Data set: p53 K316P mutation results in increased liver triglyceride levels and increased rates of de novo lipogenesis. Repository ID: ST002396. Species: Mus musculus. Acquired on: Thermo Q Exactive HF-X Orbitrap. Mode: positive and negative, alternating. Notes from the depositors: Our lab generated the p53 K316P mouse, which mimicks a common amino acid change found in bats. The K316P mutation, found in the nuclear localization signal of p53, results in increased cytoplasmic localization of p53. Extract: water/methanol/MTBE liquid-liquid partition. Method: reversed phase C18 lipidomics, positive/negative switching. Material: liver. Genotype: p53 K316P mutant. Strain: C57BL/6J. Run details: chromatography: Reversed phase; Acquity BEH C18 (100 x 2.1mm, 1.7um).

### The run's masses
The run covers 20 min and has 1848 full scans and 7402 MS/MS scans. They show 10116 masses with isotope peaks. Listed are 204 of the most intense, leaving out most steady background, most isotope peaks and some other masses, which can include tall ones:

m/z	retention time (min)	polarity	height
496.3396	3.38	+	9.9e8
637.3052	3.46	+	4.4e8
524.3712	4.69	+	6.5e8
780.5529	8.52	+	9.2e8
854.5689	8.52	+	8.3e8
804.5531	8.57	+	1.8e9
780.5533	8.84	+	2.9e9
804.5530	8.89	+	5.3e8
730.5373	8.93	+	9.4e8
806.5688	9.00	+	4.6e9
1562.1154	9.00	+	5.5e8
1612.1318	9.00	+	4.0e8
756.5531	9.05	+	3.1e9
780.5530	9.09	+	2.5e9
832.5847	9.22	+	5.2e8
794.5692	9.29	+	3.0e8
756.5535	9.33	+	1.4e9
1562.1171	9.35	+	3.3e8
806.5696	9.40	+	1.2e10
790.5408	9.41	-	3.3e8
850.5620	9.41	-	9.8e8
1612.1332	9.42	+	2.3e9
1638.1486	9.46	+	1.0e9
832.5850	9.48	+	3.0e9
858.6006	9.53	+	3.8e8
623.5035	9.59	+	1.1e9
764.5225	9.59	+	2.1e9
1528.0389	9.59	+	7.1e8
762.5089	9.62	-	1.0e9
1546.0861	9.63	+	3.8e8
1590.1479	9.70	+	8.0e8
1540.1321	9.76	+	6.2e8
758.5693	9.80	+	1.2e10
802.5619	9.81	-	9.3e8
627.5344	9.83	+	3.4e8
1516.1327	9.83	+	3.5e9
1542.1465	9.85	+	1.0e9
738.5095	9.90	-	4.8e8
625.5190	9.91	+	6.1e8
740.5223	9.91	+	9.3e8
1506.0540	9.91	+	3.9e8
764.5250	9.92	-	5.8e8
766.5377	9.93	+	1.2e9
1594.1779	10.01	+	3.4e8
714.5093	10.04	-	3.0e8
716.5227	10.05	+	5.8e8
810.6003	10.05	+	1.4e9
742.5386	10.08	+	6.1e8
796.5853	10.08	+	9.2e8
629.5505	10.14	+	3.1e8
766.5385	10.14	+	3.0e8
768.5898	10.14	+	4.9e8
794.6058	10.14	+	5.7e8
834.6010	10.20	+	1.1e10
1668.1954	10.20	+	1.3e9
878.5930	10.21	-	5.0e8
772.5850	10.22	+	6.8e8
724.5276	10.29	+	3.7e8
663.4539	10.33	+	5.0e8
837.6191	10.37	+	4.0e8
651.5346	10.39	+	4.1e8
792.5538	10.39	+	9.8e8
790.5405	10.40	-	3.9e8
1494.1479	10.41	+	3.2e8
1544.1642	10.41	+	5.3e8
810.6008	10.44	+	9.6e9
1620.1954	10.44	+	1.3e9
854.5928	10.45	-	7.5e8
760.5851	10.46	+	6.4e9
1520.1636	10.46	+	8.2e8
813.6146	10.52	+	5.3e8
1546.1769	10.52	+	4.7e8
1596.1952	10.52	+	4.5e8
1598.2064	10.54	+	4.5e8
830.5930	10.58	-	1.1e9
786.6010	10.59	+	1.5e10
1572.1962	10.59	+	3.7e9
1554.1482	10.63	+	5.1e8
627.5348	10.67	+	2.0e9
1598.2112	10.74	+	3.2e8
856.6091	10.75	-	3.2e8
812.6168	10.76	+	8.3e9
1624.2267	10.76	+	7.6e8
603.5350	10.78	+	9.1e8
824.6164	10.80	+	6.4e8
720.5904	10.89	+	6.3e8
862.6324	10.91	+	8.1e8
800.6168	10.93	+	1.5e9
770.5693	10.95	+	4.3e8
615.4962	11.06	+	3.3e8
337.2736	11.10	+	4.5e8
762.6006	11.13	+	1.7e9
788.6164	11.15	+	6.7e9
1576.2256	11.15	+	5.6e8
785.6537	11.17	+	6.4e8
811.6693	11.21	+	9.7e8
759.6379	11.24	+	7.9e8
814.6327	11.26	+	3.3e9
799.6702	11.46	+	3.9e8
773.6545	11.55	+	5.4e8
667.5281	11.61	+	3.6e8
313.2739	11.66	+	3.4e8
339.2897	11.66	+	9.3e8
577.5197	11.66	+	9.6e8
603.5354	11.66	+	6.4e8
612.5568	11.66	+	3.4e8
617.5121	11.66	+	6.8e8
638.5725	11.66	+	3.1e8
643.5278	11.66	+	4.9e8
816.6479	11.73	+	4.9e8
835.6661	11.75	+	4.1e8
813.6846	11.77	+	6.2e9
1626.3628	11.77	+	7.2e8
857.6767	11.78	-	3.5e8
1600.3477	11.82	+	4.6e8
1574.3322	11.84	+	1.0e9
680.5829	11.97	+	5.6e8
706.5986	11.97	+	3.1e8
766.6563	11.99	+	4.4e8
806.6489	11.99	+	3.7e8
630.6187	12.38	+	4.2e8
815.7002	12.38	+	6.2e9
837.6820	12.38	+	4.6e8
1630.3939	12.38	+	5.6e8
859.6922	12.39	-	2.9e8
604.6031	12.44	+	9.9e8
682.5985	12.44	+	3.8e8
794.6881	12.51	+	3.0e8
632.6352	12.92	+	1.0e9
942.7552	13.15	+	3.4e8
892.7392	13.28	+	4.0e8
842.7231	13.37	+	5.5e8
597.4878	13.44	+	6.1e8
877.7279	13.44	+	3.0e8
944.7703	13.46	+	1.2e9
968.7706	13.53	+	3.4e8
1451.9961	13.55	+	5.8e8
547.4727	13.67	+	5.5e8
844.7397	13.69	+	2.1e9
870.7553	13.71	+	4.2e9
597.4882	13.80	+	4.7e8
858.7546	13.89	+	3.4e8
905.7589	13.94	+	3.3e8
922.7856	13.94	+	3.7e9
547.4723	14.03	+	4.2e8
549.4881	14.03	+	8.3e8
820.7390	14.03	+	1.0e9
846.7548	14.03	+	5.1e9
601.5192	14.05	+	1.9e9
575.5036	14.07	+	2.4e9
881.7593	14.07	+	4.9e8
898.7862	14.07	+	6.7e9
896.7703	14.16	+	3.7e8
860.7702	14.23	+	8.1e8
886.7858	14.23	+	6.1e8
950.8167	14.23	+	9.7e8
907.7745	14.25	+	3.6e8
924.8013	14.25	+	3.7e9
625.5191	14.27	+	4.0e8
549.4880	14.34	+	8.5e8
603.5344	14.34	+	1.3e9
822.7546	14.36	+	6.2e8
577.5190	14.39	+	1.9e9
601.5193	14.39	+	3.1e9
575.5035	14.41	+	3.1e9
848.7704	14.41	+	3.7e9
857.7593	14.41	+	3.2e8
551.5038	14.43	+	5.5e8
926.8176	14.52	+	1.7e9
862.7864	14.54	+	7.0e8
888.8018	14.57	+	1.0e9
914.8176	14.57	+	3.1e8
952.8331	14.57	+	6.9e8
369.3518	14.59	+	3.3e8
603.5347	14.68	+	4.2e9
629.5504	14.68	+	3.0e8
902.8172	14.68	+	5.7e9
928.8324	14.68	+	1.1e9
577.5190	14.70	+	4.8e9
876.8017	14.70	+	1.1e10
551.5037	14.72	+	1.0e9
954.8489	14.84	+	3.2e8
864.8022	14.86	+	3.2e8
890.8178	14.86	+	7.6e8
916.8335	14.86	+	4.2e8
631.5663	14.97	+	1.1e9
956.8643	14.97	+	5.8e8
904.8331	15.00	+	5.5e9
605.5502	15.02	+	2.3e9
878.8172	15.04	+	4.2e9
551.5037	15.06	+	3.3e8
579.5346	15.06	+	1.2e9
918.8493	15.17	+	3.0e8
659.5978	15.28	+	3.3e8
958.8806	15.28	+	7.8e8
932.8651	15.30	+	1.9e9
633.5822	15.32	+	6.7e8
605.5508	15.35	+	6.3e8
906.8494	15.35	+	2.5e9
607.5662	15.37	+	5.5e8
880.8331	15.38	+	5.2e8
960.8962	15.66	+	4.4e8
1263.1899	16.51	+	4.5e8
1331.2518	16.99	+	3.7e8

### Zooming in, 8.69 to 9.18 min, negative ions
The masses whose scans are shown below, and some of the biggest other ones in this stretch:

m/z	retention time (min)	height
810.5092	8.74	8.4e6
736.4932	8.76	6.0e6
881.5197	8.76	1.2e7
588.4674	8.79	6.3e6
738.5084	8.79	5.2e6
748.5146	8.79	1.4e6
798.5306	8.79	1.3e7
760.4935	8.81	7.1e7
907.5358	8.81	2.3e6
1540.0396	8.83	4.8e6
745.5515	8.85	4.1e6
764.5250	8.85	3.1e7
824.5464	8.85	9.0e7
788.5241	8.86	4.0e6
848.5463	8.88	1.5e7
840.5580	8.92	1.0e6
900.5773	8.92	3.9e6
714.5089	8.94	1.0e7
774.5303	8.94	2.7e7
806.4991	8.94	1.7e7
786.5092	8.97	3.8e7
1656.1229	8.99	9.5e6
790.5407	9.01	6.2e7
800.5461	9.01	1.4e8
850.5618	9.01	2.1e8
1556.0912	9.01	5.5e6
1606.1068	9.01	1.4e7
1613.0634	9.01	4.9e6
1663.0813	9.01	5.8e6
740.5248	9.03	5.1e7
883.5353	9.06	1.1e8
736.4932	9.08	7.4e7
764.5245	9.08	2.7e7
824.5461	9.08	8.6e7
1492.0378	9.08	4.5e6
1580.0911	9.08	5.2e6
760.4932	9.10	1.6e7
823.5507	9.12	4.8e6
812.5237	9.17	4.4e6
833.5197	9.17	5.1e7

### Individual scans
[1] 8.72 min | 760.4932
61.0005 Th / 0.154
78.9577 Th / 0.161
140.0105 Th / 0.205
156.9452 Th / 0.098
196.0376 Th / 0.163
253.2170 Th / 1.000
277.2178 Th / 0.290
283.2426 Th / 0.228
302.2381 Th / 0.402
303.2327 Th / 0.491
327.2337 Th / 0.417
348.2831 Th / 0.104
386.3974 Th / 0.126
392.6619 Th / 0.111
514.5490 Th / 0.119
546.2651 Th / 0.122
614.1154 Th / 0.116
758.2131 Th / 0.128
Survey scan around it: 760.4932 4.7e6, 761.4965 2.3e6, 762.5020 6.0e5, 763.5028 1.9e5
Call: Fragments are those of a phosphatidylethanolamine. Mass fits PE 38:7, C43H72NO8P, as [M-H]-.
Annotated peaks: 196.0376 = C9H8O5-•; 277.2178 = C18H29O2-; 327.2337 = C22H31O2-; 546.2651 = C29H41NO7P-

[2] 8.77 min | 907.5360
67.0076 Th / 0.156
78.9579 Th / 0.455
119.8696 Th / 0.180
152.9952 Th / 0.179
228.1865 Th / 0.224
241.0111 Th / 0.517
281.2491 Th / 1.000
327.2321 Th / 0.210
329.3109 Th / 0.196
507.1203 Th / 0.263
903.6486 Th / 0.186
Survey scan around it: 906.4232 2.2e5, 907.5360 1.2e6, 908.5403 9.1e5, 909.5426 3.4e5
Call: Fragments are those of a phosphatidylinositol. Mass fits PI 18:1_22:6, C49H81O13P, as [M-H]-. Double-bond positions are not determined.
Annotated peaks: 281.2491 = C18H33O2-; 327.2321 = C15H36O5P-

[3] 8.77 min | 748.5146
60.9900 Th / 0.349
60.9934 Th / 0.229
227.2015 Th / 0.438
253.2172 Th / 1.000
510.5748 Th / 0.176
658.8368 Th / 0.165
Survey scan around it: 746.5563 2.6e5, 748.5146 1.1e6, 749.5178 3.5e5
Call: [M+HCOO]- of PC 30:1, C38H74NO8P.
Annotated peaks: 60.9934 = CHO3-; 253.2172 = C16H29O2-

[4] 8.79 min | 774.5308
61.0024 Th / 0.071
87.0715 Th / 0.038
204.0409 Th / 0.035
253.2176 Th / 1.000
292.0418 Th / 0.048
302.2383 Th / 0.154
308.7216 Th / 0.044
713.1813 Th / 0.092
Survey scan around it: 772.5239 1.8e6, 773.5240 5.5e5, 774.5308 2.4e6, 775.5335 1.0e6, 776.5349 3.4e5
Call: Tentatively the lipid PC 32:2 (C40H76NO8P, [M+HCOO]-).
Annotated peaks: 253.2176 = C16H29O2-

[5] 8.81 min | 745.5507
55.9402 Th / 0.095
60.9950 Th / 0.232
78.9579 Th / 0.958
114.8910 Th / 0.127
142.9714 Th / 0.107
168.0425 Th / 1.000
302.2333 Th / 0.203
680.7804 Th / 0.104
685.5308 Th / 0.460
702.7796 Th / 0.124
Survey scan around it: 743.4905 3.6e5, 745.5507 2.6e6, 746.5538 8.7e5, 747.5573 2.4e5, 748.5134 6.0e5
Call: SM 34:2;O2, C39H77N2O6P, [M+HCOO]-; sphingomyelin by its class-specific fragments. Sum composition; the individual chains are not resolved.
Annotated peaks: 168.0425 = C8H8O4-•; 685.5308 = C38H74N2O6P- loss of C2H4O2

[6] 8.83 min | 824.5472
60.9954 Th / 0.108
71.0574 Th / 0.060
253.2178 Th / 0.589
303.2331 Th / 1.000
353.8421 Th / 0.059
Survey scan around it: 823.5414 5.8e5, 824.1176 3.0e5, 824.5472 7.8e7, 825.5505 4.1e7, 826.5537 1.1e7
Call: Likely formula C44H78NO8P ([M+HCOO]-, ion C45H79NO10P-). Likely class: Glycerophospholipids.
Annotated peaks: 253.2178 = C16H29O2-; 303.2331 = C20H31O2-

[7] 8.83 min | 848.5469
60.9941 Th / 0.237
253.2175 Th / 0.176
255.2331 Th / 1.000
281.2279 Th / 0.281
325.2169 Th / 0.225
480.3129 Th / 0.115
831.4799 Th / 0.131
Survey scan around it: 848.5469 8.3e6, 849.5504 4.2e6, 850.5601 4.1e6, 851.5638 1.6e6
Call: Probably PC 38:7, C46H78NO8P, as [M+HCOO]-. This scan alone may not settle the call.
Annotated peaks: 60.9941 = CHO3-; 253.2175 = C16H29O2-; 255.2331 = C16H31O2-; 281.2279 = C21H29-; 325.2169 = C15H34O5P-

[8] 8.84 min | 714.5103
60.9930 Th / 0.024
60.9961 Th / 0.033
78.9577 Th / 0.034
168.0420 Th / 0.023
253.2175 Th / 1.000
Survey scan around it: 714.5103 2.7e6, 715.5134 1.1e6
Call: Likely formula C39H74NO8P ([M-H]-, ion C39H73NO8P-). Likely class: Glycerophospholipids.
Candidates for C39H74NO8P [M-H]-, with the chance of each: CCCCCCC=CCCCCCCCC(=O)OCC(COP(=O)(O)OCCN(C)C)OC(=O)CCCCCCCC=CCCCCCC: 0.22; other: 0.78
Annotated peaks: 253.2175 = C16H29O2-

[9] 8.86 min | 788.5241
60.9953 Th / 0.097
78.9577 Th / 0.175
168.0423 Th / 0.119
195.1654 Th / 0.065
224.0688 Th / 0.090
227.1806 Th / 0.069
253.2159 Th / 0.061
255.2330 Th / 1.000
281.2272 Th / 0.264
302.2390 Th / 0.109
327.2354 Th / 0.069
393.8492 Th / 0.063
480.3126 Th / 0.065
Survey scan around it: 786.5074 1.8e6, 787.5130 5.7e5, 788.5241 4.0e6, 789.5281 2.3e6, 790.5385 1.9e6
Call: Best ion formula, uncertain: C45H75NO8P-. This spectrum alone may not be enough to confirm it.
Annotated peaks: 227.1806 = C17H23-; 255.2330 = C16H31O2-; 281.2272 = C14H34O3P-; 327.2354 = C22H31O2-

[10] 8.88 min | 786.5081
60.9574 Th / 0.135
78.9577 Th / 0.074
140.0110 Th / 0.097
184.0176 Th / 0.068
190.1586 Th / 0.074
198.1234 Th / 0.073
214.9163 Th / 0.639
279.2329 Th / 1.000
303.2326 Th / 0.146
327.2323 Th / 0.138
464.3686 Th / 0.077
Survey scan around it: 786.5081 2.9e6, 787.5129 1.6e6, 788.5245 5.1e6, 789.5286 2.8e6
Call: Likely formula C45H74NO8P ([M-H]-, ion C45H73NO8P-).
Annotated peaks: 184.0176 = C7H7NO3P-; 279.2329 = C18H31O2-; 327.2323 = C15H36O5P-

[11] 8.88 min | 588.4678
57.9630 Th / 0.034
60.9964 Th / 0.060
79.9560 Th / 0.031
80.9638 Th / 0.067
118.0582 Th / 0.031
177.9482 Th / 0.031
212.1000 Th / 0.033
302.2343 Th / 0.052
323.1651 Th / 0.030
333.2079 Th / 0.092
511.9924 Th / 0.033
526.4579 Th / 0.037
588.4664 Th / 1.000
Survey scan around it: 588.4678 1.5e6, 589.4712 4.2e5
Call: The ion is C33H66NO5S-. This scan alone may not settle the call.

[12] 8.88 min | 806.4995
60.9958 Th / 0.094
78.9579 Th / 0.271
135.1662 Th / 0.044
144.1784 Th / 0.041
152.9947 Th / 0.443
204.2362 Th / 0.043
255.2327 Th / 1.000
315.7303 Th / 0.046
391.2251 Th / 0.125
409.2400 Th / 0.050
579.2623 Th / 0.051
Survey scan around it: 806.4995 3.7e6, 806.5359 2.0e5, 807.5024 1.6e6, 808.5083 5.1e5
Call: Best ion formula, uncertain: C44H73NO10P-. This scan alone may not settle the call.

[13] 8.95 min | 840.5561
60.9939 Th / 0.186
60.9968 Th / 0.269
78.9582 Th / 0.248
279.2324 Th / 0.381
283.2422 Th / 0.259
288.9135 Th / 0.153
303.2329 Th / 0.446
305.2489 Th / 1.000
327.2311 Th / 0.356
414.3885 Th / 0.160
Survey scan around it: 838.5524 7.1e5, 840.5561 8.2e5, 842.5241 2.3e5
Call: The ion is C49H79NO8P-. Likely class: Glycerophospholipids.
Annotated peaks: 60.9939 = CHO3-; 303.2329 = C20H31O2-; 305.2489 = C20H33O2-; 327.2311 = C15H36O5P-

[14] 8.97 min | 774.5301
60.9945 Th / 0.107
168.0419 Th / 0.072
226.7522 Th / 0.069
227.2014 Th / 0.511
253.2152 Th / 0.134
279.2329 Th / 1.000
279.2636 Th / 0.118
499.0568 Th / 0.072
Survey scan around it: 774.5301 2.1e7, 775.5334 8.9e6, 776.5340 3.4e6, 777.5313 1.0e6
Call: Tentatively the lipid PE 34:2 (C39H74NO8P, [M+CH3COO]-). This ion alone may not settle the call.
Annotated peaks: 279.2329 = C18H31O2-

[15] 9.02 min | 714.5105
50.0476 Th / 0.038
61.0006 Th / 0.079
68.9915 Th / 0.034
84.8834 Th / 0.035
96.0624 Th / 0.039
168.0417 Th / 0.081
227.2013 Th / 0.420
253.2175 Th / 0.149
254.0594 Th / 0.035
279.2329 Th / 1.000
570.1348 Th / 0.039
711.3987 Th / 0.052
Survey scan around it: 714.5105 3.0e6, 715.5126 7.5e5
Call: Comes out with scan 14, and the two masses fit one molecule, C39H74NO8P, as [M+CH3COO]- there and [M-H]- here. So this ion is probably C39H73NO8P-.
Annotated peaks: 253.2175 = C16H29O2-; 279.2329 = C18H31O2-

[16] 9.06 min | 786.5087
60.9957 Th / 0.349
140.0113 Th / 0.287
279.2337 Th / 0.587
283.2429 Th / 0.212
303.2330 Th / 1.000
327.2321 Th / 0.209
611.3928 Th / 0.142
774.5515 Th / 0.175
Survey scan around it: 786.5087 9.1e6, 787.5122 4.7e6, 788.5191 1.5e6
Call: Lipid: PE 20:4_20:4 (C45H74NO8P, [M-H]-).
Annotated peaks: 140.0113 = C6H4O4-•; 279.2337 = C18H31O2-; 303.2330 = C20H31O2-; 327.2321 = C15H36O5P-

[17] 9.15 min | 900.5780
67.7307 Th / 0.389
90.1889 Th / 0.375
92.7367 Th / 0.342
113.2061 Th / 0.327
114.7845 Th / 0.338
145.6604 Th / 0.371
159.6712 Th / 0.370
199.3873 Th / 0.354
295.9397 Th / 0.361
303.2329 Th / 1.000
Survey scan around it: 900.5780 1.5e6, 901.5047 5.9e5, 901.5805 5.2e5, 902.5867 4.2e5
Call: Best ion formula, uncertain: C51H83NO10P-. This scan alone may not settle the call. Some main peaks are unassigned, so the spectrum may be mixed.

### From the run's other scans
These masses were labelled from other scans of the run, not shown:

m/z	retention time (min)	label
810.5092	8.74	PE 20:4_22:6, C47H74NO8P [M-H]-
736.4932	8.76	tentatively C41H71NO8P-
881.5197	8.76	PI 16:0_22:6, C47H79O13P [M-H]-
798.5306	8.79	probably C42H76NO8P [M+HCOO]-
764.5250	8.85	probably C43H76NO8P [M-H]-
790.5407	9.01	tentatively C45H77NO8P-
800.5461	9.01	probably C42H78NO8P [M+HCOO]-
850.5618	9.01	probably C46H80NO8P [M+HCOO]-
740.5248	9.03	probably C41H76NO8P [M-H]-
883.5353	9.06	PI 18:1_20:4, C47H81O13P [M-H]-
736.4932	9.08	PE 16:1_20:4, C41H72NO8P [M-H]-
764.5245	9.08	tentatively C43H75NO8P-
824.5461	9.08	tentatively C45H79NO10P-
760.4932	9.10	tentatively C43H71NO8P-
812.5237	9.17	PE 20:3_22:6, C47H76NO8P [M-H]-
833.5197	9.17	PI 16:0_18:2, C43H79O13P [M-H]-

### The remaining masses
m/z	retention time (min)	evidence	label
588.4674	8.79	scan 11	probably C33H66NO5S-
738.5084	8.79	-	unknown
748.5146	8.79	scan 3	PC 30:1, C38H74NO8P [M+HCOO]-
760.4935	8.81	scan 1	PE 38:7, C43H72NO8P [M-H]-
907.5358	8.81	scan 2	PI 18:1_22:6, C49H81O13P [M-H]-
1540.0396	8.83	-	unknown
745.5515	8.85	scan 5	SM 34:2;O2, C39H77N2O6P [M+HCOO]-
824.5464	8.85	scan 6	probably C44H78NO8P [M+HCOO]-
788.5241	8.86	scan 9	tentatively C45H75NO8P-
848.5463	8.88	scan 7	likely PC 38:7, C46H78NO8P [M+HCOO]-
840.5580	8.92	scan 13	C49H79NO8P-
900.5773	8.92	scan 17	tentatively C51H83NO10P- (the spectrum may be mixed)
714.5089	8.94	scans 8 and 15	probably C39H74NO8P [M-H]-
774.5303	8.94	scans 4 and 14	tentatively PC 32:2, C40H76NO8P [M+HCOO]-
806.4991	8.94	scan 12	tentatively C44H73NO10P-
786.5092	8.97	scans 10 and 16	PE 20:4_20:4, C45H74NO8P [M-H]-
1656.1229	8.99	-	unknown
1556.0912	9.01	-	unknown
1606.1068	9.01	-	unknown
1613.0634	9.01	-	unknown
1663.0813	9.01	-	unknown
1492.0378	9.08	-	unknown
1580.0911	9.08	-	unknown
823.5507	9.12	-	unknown